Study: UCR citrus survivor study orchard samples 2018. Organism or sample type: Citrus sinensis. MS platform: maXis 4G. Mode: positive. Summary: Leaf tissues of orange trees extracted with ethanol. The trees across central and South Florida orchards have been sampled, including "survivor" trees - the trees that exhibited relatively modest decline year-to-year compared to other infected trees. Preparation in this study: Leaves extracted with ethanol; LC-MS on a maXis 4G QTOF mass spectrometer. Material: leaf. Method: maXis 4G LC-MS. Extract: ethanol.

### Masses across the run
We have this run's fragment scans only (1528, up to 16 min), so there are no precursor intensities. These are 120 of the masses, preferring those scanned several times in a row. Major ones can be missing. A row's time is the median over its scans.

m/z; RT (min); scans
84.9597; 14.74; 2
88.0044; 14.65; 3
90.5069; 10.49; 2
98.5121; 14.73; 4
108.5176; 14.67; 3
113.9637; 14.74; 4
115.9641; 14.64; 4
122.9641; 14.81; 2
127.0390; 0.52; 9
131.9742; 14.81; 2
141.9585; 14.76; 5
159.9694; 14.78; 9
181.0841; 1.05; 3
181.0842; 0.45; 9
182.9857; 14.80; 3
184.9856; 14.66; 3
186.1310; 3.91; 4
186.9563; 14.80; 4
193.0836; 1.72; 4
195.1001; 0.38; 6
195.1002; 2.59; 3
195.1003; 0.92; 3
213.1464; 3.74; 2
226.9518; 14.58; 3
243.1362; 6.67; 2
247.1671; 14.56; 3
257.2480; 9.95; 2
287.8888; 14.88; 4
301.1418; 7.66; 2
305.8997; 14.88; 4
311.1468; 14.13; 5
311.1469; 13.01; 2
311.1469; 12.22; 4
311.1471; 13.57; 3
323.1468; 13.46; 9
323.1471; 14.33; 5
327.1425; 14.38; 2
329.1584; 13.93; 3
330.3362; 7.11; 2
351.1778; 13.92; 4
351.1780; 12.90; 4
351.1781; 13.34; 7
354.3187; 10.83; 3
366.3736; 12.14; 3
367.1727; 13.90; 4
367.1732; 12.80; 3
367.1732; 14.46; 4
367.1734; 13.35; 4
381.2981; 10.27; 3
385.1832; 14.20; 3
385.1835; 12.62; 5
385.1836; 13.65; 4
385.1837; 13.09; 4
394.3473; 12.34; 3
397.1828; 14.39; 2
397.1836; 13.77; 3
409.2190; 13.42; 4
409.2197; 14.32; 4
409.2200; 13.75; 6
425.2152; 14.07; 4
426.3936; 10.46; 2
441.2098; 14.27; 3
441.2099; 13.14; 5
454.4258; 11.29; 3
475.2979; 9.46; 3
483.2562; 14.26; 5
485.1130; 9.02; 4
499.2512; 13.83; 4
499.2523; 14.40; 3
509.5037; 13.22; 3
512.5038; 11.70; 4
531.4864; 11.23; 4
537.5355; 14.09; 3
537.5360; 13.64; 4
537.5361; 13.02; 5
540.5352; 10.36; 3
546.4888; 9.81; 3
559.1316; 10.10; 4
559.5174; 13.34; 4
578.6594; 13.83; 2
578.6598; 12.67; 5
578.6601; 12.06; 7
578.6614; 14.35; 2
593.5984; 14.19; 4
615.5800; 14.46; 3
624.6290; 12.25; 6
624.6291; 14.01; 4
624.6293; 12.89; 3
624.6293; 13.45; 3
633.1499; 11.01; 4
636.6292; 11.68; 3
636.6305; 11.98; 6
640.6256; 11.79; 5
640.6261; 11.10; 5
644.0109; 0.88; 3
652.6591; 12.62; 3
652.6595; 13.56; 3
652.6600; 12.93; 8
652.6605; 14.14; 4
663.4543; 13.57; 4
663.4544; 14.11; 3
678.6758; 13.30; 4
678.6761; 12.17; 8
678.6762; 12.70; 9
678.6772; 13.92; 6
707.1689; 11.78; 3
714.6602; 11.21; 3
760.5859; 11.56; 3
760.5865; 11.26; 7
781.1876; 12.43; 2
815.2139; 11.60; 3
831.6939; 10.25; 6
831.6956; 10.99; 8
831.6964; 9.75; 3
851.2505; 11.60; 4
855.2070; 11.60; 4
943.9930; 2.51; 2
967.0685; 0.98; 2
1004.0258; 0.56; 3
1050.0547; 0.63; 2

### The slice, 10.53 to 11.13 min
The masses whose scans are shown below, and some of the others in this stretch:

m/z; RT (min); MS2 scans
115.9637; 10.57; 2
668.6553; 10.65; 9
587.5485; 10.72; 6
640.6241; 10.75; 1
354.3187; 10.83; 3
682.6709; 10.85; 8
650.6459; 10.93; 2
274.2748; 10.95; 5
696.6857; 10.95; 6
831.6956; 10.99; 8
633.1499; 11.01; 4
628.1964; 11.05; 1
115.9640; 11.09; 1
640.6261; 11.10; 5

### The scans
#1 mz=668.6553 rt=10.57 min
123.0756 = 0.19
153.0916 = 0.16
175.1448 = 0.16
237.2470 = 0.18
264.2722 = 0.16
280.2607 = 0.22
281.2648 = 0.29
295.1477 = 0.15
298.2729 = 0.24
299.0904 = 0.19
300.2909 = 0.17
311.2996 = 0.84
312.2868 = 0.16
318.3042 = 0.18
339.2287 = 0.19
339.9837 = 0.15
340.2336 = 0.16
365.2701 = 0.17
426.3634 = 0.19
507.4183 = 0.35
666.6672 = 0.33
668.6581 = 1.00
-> Small ions: 153.0916 C9H13O2+.

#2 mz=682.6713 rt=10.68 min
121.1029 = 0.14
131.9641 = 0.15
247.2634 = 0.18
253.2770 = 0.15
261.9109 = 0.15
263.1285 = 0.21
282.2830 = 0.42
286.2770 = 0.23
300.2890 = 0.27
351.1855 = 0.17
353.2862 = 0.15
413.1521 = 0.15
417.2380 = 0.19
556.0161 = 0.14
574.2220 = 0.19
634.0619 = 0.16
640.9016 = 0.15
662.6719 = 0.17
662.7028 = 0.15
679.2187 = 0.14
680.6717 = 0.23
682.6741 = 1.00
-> Tentative composition C43H88NO4+. Some main peaks are unassigned, so the spectrum may be mixed.

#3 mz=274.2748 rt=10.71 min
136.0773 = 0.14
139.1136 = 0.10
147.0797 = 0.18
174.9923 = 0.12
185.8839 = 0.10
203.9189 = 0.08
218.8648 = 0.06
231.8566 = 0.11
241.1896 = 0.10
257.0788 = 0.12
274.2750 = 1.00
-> Tentative composition C16H36NO2+.

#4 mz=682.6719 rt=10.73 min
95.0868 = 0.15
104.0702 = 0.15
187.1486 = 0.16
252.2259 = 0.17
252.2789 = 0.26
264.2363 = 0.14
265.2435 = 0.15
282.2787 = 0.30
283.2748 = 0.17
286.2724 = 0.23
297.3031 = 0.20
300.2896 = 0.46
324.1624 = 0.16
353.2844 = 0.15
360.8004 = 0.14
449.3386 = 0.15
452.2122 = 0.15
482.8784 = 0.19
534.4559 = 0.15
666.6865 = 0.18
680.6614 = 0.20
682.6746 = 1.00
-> Tentative composition C43H88NO4+.

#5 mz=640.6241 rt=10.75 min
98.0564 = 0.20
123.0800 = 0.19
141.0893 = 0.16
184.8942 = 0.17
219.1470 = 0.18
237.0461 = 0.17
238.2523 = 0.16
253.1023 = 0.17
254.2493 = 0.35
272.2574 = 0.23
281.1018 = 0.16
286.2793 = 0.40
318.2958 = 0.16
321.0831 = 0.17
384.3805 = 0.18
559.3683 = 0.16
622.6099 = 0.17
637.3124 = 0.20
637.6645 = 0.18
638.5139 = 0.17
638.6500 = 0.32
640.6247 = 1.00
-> Tentative composition C40H82NO4+. Some main peaks are unassigned, so the spectrum may be mixed.

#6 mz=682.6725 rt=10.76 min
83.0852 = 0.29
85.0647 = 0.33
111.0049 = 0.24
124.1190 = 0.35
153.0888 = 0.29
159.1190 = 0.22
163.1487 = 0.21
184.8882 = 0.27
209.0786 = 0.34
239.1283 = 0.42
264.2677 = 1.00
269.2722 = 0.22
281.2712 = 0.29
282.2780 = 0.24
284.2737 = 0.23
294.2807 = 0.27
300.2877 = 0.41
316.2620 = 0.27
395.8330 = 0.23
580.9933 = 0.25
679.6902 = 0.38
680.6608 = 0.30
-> Tentative composition C43H88NO4+. A better scan would help confirm this.

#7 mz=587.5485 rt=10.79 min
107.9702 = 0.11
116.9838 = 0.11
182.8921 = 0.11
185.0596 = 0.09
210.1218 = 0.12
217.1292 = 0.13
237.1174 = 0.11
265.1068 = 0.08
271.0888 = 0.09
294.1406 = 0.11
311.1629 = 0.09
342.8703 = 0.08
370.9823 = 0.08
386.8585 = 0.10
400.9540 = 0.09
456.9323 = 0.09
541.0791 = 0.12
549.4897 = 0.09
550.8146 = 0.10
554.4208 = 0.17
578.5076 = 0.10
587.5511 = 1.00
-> Unassigned.

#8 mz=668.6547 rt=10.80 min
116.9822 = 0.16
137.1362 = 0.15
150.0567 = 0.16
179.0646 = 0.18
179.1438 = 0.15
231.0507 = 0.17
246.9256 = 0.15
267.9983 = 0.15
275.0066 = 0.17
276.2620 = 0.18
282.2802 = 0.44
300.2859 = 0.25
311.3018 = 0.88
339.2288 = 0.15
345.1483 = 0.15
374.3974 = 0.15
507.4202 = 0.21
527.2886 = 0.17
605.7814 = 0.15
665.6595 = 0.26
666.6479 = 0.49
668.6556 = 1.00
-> Tentative composition C42H86NO4+. Some main peaks are unassigned, so the spectrum may be mixed.

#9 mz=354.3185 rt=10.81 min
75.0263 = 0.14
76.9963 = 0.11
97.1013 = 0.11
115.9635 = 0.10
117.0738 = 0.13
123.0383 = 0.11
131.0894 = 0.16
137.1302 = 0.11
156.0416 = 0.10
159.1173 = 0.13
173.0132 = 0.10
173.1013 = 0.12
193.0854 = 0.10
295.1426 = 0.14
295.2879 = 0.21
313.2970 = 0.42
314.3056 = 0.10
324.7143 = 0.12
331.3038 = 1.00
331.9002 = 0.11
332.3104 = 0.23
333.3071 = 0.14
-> Small ions: 97.1013 C7H13+.

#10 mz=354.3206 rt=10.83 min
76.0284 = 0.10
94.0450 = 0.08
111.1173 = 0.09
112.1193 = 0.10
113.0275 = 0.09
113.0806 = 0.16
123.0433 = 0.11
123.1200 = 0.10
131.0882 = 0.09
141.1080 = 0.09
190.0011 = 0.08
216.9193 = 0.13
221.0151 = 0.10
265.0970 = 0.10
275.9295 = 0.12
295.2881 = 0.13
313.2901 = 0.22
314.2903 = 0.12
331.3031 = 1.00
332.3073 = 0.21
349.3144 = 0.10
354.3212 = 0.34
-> Small ions: 111.1173 C8H15+.

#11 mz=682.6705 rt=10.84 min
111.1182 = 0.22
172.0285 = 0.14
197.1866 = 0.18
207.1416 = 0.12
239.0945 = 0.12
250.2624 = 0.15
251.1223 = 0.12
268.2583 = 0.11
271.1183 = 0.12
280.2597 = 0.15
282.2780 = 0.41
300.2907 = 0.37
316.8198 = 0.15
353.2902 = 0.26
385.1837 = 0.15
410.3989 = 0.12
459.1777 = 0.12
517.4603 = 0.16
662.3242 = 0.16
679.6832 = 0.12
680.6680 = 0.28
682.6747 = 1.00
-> Tentative composition C43H88NO4+.

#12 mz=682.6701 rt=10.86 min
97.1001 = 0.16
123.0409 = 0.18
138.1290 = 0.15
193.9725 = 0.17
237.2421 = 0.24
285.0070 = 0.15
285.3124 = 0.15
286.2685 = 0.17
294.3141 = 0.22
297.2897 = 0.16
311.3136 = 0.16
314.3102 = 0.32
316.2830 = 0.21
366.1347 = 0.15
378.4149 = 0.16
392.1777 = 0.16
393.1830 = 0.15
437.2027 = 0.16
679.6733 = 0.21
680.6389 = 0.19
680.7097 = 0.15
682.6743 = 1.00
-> Tentative composition C43H88NO4+. Some main peaks are unassigned, so the spectrum may be mixed.

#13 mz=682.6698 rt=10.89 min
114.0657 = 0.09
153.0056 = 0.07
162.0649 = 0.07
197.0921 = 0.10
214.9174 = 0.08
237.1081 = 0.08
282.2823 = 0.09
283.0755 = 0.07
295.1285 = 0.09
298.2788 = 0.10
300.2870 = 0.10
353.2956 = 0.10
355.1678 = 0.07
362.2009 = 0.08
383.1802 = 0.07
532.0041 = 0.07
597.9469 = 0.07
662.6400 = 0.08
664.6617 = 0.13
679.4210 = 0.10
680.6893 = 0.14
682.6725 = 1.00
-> Tentative composition C43H88NO4+.

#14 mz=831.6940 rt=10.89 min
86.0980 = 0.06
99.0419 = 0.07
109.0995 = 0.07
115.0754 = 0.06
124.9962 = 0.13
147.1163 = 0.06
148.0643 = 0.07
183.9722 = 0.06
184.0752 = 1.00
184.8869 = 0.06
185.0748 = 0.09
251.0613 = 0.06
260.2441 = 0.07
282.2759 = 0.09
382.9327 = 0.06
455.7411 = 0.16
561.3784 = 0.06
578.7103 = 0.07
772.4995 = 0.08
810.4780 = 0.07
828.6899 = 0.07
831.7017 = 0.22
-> Tentative composition C47H96N2O7P+.
Annotated peaks:
831.7017 C47H96N2O7P+ precursor
184.0752 C12H10NO+
147.1163 C11H15+
115.0754 C6H11O2+

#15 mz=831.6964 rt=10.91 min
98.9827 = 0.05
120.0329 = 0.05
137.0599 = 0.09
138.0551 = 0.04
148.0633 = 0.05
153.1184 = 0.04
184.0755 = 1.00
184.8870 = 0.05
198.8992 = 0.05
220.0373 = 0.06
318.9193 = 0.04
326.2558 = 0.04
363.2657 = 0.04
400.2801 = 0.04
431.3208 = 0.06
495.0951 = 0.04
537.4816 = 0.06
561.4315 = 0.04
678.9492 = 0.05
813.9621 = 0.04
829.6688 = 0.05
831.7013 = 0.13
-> Tentatively the lipid SM 42:1;O3 (C47H95N2O7P, [M+H]+).
Annotated peaks:
831.7013 C47H96N2O7P+ precursor
400.2801 C18H43NO6P+
220.0373 C7H11NO5P+
184.0755 C12H10NO+
138.0551 C7H8NO2+
137.0599 C8H9O2+

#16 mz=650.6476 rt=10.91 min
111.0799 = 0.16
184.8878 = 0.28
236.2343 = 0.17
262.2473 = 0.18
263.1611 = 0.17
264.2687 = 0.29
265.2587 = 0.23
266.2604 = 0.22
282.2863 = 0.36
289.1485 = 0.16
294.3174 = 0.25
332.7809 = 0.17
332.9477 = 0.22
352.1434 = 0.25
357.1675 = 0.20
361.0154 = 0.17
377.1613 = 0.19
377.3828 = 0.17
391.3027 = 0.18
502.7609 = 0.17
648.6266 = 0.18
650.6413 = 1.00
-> Tentative composition C42H84NO3+. A better scan would help confirm this. Some main peaks are unassigned, so the spectrum may be mixed.

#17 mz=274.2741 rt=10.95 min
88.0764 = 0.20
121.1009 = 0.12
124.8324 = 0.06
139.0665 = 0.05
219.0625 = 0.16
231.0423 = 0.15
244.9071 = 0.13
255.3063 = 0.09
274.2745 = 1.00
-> Ion formula C16H36NO2+; adduct and structure open.

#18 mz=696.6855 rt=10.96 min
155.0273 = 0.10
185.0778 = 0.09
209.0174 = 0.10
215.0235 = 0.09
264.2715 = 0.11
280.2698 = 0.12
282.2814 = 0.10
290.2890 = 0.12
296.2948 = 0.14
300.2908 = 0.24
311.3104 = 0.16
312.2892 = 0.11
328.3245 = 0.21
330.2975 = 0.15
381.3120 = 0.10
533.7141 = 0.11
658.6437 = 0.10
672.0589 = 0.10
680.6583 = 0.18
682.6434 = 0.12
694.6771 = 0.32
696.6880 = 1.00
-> Tentative composition C44H90NO4+.

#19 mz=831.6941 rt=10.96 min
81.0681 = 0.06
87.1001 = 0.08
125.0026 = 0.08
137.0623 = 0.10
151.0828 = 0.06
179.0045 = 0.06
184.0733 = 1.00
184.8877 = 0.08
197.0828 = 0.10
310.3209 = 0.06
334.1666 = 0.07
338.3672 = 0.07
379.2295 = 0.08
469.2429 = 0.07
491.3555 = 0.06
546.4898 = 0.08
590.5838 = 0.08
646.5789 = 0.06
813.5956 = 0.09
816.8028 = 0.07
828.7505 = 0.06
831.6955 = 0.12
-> Tentatively the lipid SM 42:1;O3 (C47H95N2O7P, [M+H]+).
Annotated peaks:
831.6955 C47H96N2O7P+ precursor
590.5838 C39H76NO2+
184.0733 C5H15NO4P+

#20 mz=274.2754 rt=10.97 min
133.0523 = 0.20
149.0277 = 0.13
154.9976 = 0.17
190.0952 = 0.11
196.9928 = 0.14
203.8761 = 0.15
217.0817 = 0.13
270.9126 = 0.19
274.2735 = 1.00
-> Ion formula C16H36NO2+; adduct and structure open. A better scan would help confirm this.

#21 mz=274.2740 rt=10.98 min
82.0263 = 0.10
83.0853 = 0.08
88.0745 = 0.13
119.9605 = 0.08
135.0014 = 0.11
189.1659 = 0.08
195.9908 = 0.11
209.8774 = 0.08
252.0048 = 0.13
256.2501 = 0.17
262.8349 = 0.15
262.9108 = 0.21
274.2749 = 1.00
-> Tentative composition C16H36NO2+.

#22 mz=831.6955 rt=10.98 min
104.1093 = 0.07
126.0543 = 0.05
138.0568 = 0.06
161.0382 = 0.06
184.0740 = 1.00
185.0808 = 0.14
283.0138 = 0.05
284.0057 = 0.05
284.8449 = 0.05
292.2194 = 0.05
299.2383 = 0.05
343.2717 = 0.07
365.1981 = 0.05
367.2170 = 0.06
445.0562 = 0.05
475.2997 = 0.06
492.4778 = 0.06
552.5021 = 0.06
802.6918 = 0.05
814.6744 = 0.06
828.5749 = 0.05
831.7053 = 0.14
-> Tentative composition C47H96N2O7P+.
Annotated peaks:
492.4778 C32H62NO2+
365.1981 C19H30N2O3P+
299.2383 C21H31O+
185.0808 C9H13O4+
184.0740 C5H15NO4P+
126.0543 C6H8NO2+

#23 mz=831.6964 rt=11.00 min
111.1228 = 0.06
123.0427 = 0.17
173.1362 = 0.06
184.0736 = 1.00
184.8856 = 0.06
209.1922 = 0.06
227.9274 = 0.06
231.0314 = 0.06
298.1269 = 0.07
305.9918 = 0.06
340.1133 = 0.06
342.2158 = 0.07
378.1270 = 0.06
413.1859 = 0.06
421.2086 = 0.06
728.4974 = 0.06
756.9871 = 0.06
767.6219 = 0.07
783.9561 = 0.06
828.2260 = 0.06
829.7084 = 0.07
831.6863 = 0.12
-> Tentatively the lipid SM 42:0;O4 (C47H97N2O8P, [M+H-H2O]+).
Annotated peaks:
831.6863 C47H96N2O7P+ precursor
184.0736 C5H15NO4P+

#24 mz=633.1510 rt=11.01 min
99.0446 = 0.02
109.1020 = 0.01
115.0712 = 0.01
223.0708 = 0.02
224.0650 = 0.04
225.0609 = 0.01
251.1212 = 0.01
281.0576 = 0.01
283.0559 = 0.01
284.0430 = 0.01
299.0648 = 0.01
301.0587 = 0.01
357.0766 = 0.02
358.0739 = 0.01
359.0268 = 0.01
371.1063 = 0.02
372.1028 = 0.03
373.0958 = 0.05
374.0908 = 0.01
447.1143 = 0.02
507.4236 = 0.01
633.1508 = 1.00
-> Small ions: 109.1020 C8H13+, 99.0446 C5H7O2+.

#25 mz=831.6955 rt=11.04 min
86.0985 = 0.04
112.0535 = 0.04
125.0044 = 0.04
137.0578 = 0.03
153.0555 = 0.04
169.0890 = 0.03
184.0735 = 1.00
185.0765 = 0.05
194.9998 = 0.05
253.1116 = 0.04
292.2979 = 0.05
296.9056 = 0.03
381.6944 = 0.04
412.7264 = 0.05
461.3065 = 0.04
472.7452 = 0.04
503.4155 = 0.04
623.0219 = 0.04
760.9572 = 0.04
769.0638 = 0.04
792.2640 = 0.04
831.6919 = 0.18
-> Tentative composition C47H96N2O7P+. Likely class: Glycerophospholipids.
Annotated peaks:
831.6919 C47H96N2O7P+ precursor
184.0735 C5H15NO4P+

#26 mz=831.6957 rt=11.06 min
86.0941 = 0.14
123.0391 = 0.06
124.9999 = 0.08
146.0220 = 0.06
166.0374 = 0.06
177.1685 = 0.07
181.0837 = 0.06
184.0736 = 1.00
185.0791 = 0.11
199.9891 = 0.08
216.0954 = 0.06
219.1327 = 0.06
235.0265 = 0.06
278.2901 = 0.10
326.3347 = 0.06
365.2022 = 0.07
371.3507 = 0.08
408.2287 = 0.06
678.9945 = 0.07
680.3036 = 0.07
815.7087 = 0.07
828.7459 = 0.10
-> Tentative composition C47H96N2O7P+.
Annotated peaks:
408.2287 C22H35NO4P+
371.3507 C23H47O3+
219.1327 C9H19N2O4+
184.0736 C5H15NO4P+
146.0220 CH9NO5P+
124.9999 C2H6O4P+
123.0391 C2H7N2O4+

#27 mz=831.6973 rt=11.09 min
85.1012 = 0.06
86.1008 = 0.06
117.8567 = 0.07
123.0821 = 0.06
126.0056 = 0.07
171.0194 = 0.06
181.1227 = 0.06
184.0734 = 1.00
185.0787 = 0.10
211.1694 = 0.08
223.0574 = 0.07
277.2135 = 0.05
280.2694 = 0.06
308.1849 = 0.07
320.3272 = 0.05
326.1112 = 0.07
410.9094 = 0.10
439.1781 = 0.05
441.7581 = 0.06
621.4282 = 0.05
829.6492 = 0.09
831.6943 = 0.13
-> Tentative composition C47H96N2O7P+. A better scan would help confirm this.
Annotated peaks:
831.6943 C47H96N2O7P+ precursor
308.1849 C17H26NO4+
277.2135 C13H29N2O4+
211.1694 C13H23O2+
184.0734 C5H15NO4P+
181.1227 C11H17O2+
85.1012 C6H13+

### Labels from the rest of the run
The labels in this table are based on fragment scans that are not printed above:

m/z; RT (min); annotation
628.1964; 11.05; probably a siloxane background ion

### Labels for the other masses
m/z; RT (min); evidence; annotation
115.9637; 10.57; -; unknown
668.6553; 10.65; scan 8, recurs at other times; tentatively C42H86NO4+ (the spectrum may be mixed) (perhaps background, or a peak's tail)
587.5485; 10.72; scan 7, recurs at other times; unknown (perhaps background, or a peak's tail)
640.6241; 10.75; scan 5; tentatively C40H82NO4+ (the spectrum may be mixed)
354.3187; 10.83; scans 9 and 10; unknown
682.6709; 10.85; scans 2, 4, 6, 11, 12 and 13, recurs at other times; tentatively C43H88NO4+ (the spectrum may be mixed) (perhaps background, or a peak's tail)
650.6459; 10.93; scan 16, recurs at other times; tentatively C42H84NO3+ (the spectrum may be mixed) (perhaps background, or a peak's tail)
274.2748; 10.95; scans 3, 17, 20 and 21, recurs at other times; tentatively C16H36NO2+ (perhaps background, or a peak's tail)
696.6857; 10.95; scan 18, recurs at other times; tentatively C44H90NO4+ (perhaps background, or a peak's tail)
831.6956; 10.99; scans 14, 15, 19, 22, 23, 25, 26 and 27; tentatively SM 42:1;O3, C47H95N2O7P [M+H]+
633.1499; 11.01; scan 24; unknown
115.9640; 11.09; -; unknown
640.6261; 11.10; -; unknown